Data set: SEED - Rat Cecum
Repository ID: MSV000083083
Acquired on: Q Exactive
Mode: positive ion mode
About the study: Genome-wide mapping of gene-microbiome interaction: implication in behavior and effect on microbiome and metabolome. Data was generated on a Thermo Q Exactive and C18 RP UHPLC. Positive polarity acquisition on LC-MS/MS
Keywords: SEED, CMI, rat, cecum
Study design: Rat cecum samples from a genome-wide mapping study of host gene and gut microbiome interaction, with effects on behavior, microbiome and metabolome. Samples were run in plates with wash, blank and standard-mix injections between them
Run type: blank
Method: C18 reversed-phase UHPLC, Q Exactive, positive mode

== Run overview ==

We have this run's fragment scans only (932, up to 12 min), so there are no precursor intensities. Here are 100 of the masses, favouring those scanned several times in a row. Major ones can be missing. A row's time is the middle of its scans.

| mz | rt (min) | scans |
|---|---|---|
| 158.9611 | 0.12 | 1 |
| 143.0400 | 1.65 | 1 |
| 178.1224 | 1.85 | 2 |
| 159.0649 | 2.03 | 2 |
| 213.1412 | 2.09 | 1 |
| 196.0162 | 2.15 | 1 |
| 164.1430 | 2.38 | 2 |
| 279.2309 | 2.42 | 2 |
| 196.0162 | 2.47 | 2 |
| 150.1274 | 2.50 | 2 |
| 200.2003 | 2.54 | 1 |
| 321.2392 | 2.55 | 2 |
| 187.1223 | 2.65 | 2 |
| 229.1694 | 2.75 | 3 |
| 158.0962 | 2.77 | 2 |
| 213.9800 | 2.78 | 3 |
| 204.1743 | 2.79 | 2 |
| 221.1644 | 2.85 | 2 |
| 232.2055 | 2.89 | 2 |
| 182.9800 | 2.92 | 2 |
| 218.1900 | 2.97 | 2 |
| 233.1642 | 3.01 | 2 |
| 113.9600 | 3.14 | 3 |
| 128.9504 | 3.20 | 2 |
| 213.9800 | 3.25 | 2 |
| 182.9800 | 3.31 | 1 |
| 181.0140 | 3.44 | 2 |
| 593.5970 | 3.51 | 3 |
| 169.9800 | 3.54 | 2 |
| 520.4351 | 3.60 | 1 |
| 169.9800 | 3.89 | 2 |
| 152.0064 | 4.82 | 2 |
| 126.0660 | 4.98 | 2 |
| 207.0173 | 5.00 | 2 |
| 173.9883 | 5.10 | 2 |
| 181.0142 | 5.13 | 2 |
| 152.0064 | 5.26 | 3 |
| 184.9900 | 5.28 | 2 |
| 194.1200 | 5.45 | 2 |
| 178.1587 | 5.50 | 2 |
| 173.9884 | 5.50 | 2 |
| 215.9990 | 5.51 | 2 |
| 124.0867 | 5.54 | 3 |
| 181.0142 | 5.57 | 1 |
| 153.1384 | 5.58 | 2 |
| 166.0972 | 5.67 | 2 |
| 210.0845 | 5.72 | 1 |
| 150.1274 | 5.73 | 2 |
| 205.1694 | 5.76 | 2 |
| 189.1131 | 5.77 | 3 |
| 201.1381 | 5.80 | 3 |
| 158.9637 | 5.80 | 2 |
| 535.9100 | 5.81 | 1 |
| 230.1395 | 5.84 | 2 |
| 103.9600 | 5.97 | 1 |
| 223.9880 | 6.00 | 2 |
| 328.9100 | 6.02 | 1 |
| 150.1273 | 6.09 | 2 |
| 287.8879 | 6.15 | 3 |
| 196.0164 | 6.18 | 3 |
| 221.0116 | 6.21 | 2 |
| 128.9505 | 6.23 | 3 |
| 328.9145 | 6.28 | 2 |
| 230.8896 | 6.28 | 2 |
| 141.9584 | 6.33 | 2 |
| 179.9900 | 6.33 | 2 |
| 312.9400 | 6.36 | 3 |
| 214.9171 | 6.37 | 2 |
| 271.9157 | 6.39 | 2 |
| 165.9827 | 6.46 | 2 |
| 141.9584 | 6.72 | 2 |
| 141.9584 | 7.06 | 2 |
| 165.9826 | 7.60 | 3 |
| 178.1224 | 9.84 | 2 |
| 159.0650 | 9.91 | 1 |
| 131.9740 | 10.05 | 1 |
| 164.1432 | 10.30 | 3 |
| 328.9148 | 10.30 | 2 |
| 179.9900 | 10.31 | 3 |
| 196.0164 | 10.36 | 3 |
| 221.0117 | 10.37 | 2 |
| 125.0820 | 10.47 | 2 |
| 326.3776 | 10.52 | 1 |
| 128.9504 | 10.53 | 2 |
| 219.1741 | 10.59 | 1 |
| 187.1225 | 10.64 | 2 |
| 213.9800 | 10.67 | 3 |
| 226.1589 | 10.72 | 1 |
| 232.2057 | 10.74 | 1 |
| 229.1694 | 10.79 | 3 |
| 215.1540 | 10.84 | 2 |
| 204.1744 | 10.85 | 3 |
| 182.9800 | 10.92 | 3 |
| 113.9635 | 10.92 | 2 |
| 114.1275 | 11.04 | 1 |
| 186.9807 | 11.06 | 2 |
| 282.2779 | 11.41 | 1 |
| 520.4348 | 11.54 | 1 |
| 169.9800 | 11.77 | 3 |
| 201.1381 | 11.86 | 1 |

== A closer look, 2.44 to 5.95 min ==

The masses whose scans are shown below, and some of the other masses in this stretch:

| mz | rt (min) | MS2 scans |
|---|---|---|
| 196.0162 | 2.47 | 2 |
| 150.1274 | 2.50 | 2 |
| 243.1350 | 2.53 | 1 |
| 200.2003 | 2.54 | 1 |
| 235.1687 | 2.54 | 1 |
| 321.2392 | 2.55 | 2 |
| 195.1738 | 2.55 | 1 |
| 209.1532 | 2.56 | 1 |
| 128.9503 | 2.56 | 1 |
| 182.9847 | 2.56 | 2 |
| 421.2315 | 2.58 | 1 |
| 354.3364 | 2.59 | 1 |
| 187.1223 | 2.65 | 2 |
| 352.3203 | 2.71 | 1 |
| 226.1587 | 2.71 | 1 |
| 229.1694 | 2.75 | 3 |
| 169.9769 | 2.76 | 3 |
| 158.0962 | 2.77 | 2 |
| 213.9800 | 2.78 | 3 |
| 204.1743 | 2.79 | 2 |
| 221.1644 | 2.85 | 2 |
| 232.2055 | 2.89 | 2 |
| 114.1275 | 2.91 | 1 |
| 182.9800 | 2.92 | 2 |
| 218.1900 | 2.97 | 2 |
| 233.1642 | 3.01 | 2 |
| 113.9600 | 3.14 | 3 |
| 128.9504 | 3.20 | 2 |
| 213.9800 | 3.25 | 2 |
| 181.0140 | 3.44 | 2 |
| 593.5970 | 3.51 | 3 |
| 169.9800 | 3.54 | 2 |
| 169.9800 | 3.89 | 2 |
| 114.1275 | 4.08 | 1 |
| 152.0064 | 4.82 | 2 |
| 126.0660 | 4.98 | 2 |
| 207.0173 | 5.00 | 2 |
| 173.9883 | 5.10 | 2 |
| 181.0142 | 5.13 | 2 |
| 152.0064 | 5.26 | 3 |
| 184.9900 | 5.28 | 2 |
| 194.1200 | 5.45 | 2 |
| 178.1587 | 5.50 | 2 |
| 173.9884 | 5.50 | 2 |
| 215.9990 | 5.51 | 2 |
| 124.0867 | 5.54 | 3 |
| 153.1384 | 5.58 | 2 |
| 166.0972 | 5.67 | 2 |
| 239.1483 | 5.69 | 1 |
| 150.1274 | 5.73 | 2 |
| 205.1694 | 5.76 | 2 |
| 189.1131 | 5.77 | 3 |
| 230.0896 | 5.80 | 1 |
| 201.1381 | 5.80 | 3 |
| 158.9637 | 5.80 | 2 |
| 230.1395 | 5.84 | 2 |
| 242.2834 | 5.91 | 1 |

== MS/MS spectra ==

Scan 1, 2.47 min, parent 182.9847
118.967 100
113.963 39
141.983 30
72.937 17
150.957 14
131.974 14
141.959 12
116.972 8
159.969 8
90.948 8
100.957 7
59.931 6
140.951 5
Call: Likely inorganic or metal-containing ion.

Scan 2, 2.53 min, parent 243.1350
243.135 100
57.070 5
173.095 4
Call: The ion is C14H20NaO2+. This ion alone may not settle the call.
Peak formulas, by exact mass:
  57.070 = C4H9+ (loss of C10H11NaO2)
  173.095 = C12H13O+
  243.135 = C14H20NaO2+ precursor

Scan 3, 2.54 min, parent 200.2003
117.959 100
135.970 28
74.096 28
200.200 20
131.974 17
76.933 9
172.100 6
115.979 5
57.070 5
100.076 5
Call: Likely formula C12H25NO ([M+H]+, ion C12H26NO+).

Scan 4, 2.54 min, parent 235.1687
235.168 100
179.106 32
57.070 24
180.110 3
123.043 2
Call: Tentatively 3,5-Ditert-butyl-4-hydroxybenzaldehyde, CC(C)(C)c1cc(C=O)cc(C(C)(C)C)c1O or a related isomer (C15H22O2, [M+H]+).
Peak formulas, by exact mass:
  57.070 = C4H9+ (loss of C11H14O2)
  123.043 = C7H7O2+ (loss of C8H16)
  179.106 = C11H15O2+ (loss of C4H8)
  235.168 = C15H23O2+ precursor
Ranked candidates for C15H22O2 [M+H]+:
  3,5-Ditert-butyl-4-hydroxybenzaldehyde, CC(C)(C)c1cc(C=O)cc(C(C)(C)C)c1O (44%)
  3,5-Di-tert-butylsalicylaldehyde, CC(C)(C)c1cc(C=O)c(O)c(C(C)(C)C)c1 (6%)
  other (50%)

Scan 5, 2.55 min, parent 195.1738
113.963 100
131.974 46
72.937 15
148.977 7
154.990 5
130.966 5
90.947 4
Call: The ion is C13H23O+. This scan alone may not settle the call. Much of the strong signal is not assigned to this ion.

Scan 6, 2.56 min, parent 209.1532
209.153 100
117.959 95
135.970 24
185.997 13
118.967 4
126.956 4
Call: The ion is C13H21O2+. This scan alone may not settle the call. Much of the strong signal is not assigned to this ion.

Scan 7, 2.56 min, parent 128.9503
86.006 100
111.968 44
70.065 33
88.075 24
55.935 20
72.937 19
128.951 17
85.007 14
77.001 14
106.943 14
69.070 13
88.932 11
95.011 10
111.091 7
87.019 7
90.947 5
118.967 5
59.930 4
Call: Likely inorganic or metal-containing ion. This scan alone may not settle the call.

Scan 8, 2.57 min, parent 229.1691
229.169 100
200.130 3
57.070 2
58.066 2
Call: Likely formula C15H20N2 ([M+H]+, ion C15H21N2+).
Peak formulas, by exact mass:
  57.070 = C4H9+ (loss of C11H12N2)
  58.066 = C3H8N+ (loss of C12H13N)
  229.169 = C15H21N2+ precursor
Ranked candidates for C15H20N2 [M+H]+:
  3-methyl-1-naphthalen-1-ylbutane-1,3-diamine, CC(C)(N)CC(N)c1cccc2ccccc12 (8%)
  3,4-dipropylisoquinolin-6-amine, CCCc1ncc2ccc(N)cc2c1CCC (4%)
  other (88%)

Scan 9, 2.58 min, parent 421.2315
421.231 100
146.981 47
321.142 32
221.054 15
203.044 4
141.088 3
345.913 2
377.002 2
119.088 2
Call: [M+Na]+ of Tri(butoxyethyl)phosphate (C18H39O7P); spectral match. O(CCCC)CCOP(=O)(OCCOCCCC)OCCOCCCC.
Peak formulas, by exact mass:
  141.088 = C6H14NaO2+
  146.981 = C2H5NaO4P+
  203.044 = C6H13NaO4P+
  221.054 = C6H15NaO5P+
  421.231 = C18H39NaO7P+ precursor

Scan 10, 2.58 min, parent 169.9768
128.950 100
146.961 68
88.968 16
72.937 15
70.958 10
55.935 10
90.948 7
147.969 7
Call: Likely inorganic or metal-containing ion.

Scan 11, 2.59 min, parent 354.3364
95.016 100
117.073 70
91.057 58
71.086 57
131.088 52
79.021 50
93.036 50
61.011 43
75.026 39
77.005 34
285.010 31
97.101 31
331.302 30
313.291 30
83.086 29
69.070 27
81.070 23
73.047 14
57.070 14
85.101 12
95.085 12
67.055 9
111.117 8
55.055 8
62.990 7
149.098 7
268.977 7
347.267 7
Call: The ion is C22H44NO2+. This scan alone may not settle the call. Much of the strong signal is not assigned to this ion.

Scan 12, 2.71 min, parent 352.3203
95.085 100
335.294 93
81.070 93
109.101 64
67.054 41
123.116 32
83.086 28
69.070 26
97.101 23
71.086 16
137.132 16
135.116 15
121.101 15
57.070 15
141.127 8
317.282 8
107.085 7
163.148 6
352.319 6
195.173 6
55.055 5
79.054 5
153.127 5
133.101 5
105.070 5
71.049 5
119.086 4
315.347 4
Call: Likely formula C22H38O2 ([M+NH4]+, ion C22H42NO2+).
Peak formulas, by exact mass:
  55.055 = C4H7+
  57.070 = C4H9+
  67.054 = C5H7+
  69.070 = C5H9+
  71.049 = C4H7O+
  71.086 = C5H11+
  79.054 = C6H7+
  81.070 = C6H9+
  83.086 = C6H11+
  95.085 = C7H11+
  97.101 = C7H13+
  105.070 = C8H9+
  107.085 = C8H11+
  109.101 = C8H13+
  119.086 = C9H11+
  121.101 = C9H13+
  123.116 = C9H15+
  133.101 = C10H13+
  135.116 = C10H15+
  137.132 = C10H17+
  141.127 = C9H17O+
  153.127 = C10H17O+ (loss of C12H25NO)
  163.148 = C12H19+ (loss of C10H23NO2)
  335.294 = C22H39O2+ (loss of NH3)
  352.319 = C22H42NO2+ precursor

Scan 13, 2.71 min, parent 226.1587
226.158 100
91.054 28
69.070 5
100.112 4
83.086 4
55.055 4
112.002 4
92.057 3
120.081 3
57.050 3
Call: The ion is C16H20N+.
Peak formulas, by exact mass:
  55.055 = C4H7+ (loss of C12H13N)
  69.070 = C5H9+ (loss of C11H11N)
  83.086 = C6H11+ (loss of C10H9N)
  91.054 = C7H7+ (loss of C9H13N)
  100.112 = C6H14N+ (loss of C10H6)
  120.081 = C8H10N+ (loss of C8H10)
  226.158 = C16H20N+ precursor

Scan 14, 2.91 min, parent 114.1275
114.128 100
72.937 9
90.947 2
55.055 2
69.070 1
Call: The ion is C7H16N+.

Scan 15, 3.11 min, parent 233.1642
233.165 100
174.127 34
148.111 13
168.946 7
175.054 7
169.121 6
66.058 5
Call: Likely formula C14H20N2O ([M+H]+, ion C14H21N2O+). This scan alone may not settle the call.
Peak formulas, by exact mass:
  148.111 = C10H14N+ (loss of C4H7NO)
  174.127 = C12H16N+ (loss of C2H5NO)
  233.165 = C14H21N2O+ precursor

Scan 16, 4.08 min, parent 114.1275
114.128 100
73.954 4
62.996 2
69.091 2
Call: The ion is C7H16N+.

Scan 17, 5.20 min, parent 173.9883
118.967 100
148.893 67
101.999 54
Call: Tentative composition C5H5ClN3S+. May be an in-source fragment.

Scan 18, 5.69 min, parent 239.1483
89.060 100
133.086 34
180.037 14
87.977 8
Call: Tentatively pentaethylene glycol, OCCOCCOCCOCCOCCO (C10H22O6, [M+H]+).
Peak formulas, by exact mass:
  89.060 = C4H9O2+ (loss of C6H14O4)
  133.086 = C6H13O3+ (loss of C4H10O3)
Ranked candidates for C10H22O6 [M+H]+:
  pentaethylene glycol, OCCOCCOCCOCCOCCO (68%)
  other (32%)

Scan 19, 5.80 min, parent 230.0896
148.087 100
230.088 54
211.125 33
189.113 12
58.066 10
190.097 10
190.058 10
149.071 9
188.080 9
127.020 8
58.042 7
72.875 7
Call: Likely formula C10H13N3O2 ([M+Na]+, ion C10H13N3NaO2+). This ion alone may not settle the call.
Peak formulas, by exact mass:
  58.066 = C3H8N+ (loss of C7H5N2NaO2)
  148.087 = C8H10N3+ (loss of C2H3NaO2)
  149.071 = C8H9N2O+ (loss of C2H4NNaO)
  188.080 = C8H11N3NaO+ (loss of C2H2O)
  190.058 = C7H9N3NaO2+ (loss of C3H4)
  190.097 = C10H12N3O+ (loss of HNaO)
  230.088 = C10H13N3NaO2+ precursor

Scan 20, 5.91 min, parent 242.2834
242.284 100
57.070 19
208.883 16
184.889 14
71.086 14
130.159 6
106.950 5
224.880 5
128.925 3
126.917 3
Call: The ion is C16H36N+.

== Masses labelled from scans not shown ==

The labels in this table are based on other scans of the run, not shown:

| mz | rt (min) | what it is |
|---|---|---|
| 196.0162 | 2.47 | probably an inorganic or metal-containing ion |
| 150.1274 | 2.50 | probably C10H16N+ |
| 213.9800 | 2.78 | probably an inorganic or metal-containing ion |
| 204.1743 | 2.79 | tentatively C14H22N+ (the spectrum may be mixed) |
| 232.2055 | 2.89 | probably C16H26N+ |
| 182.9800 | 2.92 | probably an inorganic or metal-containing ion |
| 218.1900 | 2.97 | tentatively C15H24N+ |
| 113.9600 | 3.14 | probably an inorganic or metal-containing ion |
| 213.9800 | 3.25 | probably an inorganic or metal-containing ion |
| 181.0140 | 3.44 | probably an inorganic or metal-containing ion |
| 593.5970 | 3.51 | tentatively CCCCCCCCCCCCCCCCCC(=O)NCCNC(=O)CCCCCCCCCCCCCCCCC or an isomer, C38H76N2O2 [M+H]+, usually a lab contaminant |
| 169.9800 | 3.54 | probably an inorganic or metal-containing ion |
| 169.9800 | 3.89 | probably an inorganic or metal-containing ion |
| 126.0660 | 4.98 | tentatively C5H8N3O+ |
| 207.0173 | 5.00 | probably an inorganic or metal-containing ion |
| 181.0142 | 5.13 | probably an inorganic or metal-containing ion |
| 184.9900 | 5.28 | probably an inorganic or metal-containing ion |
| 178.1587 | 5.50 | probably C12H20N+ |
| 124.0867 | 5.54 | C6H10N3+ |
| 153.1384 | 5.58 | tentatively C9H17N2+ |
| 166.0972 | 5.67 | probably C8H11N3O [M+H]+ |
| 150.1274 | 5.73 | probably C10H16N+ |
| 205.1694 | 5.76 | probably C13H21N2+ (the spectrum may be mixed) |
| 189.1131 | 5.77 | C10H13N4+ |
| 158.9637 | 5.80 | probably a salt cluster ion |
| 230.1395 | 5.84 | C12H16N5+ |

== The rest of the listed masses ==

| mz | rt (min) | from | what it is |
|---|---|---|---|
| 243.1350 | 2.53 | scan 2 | probably C14H20NaO2+ |
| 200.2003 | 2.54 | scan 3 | probably C12H25NO [M+H]+ |
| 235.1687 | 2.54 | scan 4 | tentatively 3,5-Ditert-butyl-4-hydroxybenzaldehyde or an isomer, C15H22O2 [M+H]+, usually a lab contaminant |
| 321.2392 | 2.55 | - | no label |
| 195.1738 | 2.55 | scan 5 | probably C13H23O+ (the spectrum may be mixed) |
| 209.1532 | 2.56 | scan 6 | probably C13H21O2+ (the spectrum may be mixed) |
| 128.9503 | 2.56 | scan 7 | probably an inorganic or metal-containing ion |
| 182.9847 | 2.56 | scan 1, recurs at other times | probably an inorganic or metal-containing ion (perhaps background, or a peak's tail) |
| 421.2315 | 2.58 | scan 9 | putatively Tri(butoxyethyl)phosphate, C18H39O7P [M+Na]+, usually a lab contaminant |
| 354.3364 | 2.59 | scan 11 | probably C22H44NO2+ (the spectrum may be mixed) |
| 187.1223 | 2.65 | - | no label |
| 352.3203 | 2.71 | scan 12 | probably C22H38O2 [M+NH4]+ |
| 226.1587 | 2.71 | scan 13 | C16H20N+ |
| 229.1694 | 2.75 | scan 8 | probably C15H20N2 [M+H]+ |
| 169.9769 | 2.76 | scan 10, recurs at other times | probably an inorganic or metal-containing ion (perhaps background, or a peak's tail) |
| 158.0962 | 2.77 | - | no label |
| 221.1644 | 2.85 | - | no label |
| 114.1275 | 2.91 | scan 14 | probably C7H16N+ |
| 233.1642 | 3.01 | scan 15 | probably C14H20N2O [M+H]+ |
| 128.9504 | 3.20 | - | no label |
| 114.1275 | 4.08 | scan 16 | probably C7H16N+ |
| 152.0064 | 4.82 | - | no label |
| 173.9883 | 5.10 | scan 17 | tentatively C5H5ClN3S+ |
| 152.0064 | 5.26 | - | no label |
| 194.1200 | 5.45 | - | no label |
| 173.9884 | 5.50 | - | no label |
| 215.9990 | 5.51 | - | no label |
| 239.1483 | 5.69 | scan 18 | tentatively pentaethylene glycol, C10H22O6 [M+H]+, usually a lab contaminant |
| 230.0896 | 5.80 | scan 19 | probably C10H13N3O2 [M+Na]+ |
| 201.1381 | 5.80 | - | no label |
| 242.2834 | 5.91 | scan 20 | probably C16H36N+ |